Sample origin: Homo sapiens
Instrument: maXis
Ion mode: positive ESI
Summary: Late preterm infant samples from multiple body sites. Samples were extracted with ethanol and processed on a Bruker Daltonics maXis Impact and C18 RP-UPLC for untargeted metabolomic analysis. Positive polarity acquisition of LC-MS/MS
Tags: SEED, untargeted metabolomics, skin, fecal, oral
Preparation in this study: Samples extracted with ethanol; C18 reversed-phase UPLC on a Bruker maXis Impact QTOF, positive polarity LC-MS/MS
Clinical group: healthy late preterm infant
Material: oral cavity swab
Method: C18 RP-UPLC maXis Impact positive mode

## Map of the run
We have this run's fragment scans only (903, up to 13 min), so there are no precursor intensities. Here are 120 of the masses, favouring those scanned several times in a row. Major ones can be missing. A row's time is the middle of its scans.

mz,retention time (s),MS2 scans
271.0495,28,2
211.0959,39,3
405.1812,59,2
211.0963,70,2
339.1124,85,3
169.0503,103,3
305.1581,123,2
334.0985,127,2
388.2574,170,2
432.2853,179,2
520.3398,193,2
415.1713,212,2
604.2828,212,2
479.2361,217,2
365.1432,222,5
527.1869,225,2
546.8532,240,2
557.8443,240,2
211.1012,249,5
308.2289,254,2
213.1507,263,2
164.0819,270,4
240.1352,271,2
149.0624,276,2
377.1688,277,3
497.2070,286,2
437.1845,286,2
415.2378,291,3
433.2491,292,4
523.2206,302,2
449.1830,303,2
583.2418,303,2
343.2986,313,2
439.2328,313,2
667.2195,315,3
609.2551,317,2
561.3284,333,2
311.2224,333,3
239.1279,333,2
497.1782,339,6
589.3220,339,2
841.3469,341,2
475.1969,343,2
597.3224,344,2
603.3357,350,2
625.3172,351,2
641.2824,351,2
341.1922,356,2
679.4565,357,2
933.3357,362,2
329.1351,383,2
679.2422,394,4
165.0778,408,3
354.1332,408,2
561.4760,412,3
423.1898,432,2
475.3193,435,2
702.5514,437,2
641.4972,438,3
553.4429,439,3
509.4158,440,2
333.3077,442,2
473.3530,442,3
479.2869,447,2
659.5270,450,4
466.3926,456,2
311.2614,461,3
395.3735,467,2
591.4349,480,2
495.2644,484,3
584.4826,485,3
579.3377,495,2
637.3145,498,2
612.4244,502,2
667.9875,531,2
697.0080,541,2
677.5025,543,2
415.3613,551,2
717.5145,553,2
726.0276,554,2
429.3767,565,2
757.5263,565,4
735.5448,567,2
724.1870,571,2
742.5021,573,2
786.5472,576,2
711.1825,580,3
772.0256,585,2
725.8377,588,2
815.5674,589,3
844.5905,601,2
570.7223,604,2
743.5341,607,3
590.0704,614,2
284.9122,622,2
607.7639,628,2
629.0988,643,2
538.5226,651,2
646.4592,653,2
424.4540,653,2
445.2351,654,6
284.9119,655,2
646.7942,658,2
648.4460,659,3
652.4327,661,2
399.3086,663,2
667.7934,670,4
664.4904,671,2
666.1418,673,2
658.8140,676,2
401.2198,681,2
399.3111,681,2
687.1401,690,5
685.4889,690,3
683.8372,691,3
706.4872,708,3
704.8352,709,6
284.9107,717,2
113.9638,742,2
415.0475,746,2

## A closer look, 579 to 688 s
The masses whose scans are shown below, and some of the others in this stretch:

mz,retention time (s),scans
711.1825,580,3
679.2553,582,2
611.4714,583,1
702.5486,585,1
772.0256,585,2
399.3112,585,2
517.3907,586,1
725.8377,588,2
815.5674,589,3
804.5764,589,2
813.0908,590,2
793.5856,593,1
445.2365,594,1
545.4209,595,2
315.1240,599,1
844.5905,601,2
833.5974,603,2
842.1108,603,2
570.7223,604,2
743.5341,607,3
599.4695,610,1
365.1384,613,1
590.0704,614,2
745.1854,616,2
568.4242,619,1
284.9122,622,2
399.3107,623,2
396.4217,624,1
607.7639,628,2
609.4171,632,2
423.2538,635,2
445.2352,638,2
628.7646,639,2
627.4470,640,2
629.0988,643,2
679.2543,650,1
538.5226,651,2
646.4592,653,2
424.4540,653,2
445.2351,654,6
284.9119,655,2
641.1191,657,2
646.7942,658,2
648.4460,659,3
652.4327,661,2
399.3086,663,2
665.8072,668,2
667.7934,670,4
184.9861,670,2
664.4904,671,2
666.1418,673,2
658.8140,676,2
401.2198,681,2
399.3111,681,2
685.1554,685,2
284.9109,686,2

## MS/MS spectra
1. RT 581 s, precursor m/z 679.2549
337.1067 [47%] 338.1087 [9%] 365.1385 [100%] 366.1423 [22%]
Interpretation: Formula candidates: C40H39O10+ 0.12. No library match.

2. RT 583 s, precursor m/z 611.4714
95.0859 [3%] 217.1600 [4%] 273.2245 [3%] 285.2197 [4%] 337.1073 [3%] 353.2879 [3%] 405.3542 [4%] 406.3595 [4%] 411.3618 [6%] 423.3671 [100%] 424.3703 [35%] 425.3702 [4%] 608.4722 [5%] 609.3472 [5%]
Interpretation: C39H63O5+; most likely C39H62O5 as [M+H]+. No structure assigned. Estimated probability 0.88.
Peak assignments:
  405.3542: C30H45+
  411.3618: C29H47O+
  423.3671: C30H47O+

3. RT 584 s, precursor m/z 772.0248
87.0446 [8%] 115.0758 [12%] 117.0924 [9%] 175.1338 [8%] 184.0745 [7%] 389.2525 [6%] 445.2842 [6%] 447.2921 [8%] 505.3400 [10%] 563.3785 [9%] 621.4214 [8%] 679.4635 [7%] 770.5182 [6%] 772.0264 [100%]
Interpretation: Low-mass fragments fit 87.0446 C4H7O2+. Formula: undetermined. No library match.

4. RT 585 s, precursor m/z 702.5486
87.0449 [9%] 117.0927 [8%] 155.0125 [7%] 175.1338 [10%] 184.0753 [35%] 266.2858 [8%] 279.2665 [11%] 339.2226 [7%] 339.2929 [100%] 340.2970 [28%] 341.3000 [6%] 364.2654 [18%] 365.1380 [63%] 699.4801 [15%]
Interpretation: Tentative composition C39H77NO7P+. A better scan would help confirm this. Estimated probability 0.74.
Peak assignments:
  87.0449: C4H7O2+
  117.0927: C6H13O2+
  175.1338: C9H19O3+
  266.2858: C18H36N+
  279.2665: C19H35O+
  339.2929: C21H39O3+

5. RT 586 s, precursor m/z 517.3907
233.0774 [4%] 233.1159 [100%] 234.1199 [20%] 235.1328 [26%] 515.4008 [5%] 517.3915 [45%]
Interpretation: C30H54NaO5+; most likely C30H54O5 as [M+Na]+. No structure assigned. A better scan would help confirm this. Estimated probability 0.81.
Peak assignments:
  233.0774: C11H14NaO4+
  517.3915: C30H54NaO5+ precursor

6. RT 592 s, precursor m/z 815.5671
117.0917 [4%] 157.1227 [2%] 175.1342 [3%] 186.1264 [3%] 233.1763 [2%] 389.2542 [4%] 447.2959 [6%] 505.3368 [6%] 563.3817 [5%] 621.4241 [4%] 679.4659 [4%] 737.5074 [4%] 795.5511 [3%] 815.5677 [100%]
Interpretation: Tentative composition C46H81NaO8P+. Another ion of the same compound would help confirm this. Estimated probability 0.69.
Peak assignments:
  117.0917: C6H13O2+
  157.1227: C9H17O2+
  175.1342: C9H19O3+
  233.1763: C12H25O4+
  563.3817: C31H57NaO5P+
  737.5074: C40H75NaO8P+
  815.5677: C46H81NaO8P+ precursor

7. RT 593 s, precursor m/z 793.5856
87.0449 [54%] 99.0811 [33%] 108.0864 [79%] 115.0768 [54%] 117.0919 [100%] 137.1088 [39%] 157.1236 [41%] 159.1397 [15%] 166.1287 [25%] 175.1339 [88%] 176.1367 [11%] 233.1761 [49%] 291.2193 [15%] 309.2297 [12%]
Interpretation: Low-mass fragments fit 137.1088 C8H13N2+, 87.0449 C4H7O2+. Formula: undetermined. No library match.

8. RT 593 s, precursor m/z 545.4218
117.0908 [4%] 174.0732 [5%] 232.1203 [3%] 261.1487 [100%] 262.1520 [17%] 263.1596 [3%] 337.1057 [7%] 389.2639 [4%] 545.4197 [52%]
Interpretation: C32H58NaO5+; most likely C32H58O5 as [M+Na]+. No structure assigned. Estimated probability 0.86.
Chance of each structure for C32H58O5 [M+Na]+:
  0.04 CCCCCCCCCCCCCCCCCC(=O)OC1CCC(C)C23OC(C)C(CC(O)C12C)C3O (in silico)
  0.03 CCCCCCCCCCCCCCCCCC(=O)OC1CCC(O)C2CC(=O)OC(C)CCCCC12 (in silico)
  0.03 CCCCCCCCCCCCCCCCCOC1OC2OC3(C)CCC4C(C)CCC(C1C)C24OO3 (in silico)
  0.90 none of these

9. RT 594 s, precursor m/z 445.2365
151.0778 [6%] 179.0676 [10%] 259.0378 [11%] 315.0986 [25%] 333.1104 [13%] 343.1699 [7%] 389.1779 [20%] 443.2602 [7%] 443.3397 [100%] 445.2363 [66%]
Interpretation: Tentative composition C20H39NaO7P+. A better scan would help confirm this.

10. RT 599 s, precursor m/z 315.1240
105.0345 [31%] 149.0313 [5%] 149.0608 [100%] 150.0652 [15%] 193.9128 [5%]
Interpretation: [M+H]+ of C18H18O5; probably Diethylene glycol dibenzoate, O=C(OCCOCCOC(=O)c1ccccc1)c1ccccc1 or a near isomer. Estimated probability 0.89.
Chance of each structure for C18H18O5 [M+H]+:
  0.42 Diethylene glycol dibenzoate, O=C(OCCOCCOC(=O)c1ccccc1)c1ccccc1
  0.58 none of these
Peak assignments:
  105.0345: C7H5O+
  149.0608: C9H9O2+

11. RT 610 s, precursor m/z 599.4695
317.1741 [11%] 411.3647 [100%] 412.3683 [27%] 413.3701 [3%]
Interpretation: C38H63O5+; most likely C38H62O5 as [M+H]+. No structure assigned. Estimated probability 0.74.
Chance of each structure for C38H62O5 [M+H]+:
  0.15 CCC(CCC(C)C1CCC2C3C(=O)C=C4CC(OC(=O)CCCCCCCC(=O)O)CCC4(C)C3CCC12C)C(C)C (in silico)
  0.85 none of these
Peak assignments:
  317.1741: C19H25O4+
  411.3647: C29H47O+

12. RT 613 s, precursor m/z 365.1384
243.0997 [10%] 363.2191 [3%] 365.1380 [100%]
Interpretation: Tentative composition C20H22NaO5+. A better scan would help confirm this. Estimated probability 0.82.
Peak assignments:
  243.0997: C13H16NaO3+
  365.1380: C20H22NaO5+ precursor

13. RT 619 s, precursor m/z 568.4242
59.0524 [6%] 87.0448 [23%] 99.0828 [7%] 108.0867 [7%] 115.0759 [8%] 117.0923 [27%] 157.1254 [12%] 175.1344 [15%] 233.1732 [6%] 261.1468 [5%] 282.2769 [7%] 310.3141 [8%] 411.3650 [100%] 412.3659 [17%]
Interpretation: Low-mass fragments fit 99.0828 C6H11O+, 87.0448 C4H7O2+. Formula: undetermined. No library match.

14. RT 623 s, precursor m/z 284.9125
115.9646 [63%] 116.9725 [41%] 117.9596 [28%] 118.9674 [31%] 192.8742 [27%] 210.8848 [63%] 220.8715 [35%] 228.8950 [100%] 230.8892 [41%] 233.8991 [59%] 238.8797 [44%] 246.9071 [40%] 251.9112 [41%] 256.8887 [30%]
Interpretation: Likely inorganic or metal-containing ion. Estimated probability 0.80.

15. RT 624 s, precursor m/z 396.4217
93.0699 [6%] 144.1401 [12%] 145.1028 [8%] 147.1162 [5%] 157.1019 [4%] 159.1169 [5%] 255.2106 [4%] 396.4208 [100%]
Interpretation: Ion formula C26H54NO+; adduct and structure open. A better scan would help confirm this.

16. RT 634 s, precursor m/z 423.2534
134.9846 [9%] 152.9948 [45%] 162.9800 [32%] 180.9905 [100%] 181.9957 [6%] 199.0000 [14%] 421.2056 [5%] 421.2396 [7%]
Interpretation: [M+H]+ of C20H39O7P; best candidate, uncertain: dibutyl 2-dibutoxyphosphorylbutanedioate, CCCCOC(=O)CC(C(=O)OCCCC)P(=O)(OCCCC)OCCCC. A better scan would help confirm this. Estimated probability 0.54.
Chance of each structure for C20H39O7P [M+H]+:
  0.54 dibutyl 2-dibutoxyphosphorylbutanedioate, CCCCOC(=O)CC(C(=O)OCCCC)P(=O)(OCCCC)OCCCC
  0.46 none of these
Peak assignments:
  134.9846: C3H4O4P+
  152.9948: C3H6O5P+
  162.9800: C4H4O5P+
  180.9905: C4H6O6P+
  199.0000: C4H8O7P+

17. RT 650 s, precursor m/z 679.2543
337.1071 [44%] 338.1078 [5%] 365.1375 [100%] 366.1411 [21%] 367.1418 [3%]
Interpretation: Formula candidates: C40H39O10+ 0.15. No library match.

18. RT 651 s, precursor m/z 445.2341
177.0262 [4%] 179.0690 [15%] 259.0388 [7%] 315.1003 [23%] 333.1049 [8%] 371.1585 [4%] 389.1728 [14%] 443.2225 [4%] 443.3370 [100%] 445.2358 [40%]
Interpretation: Tentative composition C20H39NaO7P+.

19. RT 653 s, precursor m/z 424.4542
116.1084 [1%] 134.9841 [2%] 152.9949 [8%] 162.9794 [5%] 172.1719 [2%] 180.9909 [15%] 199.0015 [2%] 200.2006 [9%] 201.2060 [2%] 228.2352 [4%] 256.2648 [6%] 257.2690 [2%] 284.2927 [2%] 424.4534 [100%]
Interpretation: Ion formula C28H58NO+; adduct and structure open. A better scan would help confirm this.

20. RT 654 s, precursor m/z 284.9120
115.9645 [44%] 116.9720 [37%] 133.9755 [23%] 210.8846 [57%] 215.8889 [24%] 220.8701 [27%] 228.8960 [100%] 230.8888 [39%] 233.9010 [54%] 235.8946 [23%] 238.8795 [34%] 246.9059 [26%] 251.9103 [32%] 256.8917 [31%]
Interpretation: Likely inorganic or metal-containing ion. Estimated probability 0.80.

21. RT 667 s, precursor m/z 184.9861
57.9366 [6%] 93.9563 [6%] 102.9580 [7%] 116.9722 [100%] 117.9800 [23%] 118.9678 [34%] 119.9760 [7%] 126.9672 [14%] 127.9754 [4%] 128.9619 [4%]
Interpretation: Likely inorganic or metal-containing ion. Estimated probability 0.80.

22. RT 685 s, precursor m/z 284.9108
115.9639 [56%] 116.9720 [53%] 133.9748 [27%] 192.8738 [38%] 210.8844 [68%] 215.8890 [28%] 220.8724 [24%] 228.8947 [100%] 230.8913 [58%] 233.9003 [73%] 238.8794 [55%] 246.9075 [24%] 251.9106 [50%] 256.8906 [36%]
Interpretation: Likely inorganic or metal-containing ion. Estimated probability 0.80.

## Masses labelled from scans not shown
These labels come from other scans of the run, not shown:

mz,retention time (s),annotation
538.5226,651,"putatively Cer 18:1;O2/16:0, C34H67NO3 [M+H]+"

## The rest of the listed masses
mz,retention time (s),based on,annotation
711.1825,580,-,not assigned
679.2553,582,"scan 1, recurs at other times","not assigned (perhaps background, or a peak's tail)"
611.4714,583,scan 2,probably C39H62O5 [M+H]+
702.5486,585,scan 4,tentatively C39H77NO7P+
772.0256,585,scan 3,not assigned
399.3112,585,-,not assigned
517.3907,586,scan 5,probably C30H54O5 [M+Na]+
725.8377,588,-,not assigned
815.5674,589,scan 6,tentatively C46H81NaO8P+
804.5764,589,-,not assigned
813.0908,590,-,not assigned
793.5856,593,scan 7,not assigned
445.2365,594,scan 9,tentatively C20H39NaO7P+
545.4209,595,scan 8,probably C32H58O5 [M+Na]+
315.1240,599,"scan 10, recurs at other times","likely Diethylene glycol dibenzoate or an isomer, C18H18O5 [M+H]+, usually a lab contaminant (perhaps background, or a peak's tail)"
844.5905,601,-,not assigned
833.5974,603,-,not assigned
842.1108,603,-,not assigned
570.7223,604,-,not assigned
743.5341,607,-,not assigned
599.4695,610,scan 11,probably C38H62O5 [M+H]+
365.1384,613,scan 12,tentatively C20H22NaO5+
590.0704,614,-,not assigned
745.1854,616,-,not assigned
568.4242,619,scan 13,not assigned
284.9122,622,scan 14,probably an inorganic or metal-containing ion
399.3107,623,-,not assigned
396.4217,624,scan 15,probably C26H54NO+
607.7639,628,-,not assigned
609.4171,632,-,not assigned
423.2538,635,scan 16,"tentatively dibutyl 2-dibutoxyphosphorylbutanedioate, C20H39O7P [M+H]+, usually a lab contaminant"
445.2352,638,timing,"probably [M+Na]+ of the molecule that gives 423.2538 (tentatively dibutyl 2-dibutoxyphosphorylbutanedioate), usually a lab contaminant"
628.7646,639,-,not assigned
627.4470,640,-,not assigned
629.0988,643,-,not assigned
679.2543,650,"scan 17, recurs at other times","not assigned (perhaps background, or a peak's tail)"
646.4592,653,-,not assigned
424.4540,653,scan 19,probably C28H58NO+
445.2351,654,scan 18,tentatively C20H39NaO7P+
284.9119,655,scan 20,probably an inorganic or metal-containing ion
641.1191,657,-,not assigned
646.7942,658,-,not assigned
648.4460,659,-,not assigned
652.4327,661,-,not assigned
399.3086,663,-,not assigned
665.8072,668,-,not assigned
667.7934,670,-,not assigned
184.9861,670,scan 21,probably an inorganic or metal-containing ion
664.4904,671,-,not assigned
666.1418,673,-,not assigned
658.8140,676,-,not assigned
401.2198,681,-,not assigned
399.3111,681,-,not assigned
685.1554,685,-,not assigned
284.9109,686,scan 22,probably an inorganic or metal-containing ion

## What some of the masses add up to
- At 635 s, 2 masses probably come from one molecule, tentatively dibutyl 2-dibutoxyphosphorylbutanedioate (C20H39O7P), usually a lab contaminant: 423.2538 [M+H]+ and 445.2352 [M+Na]+.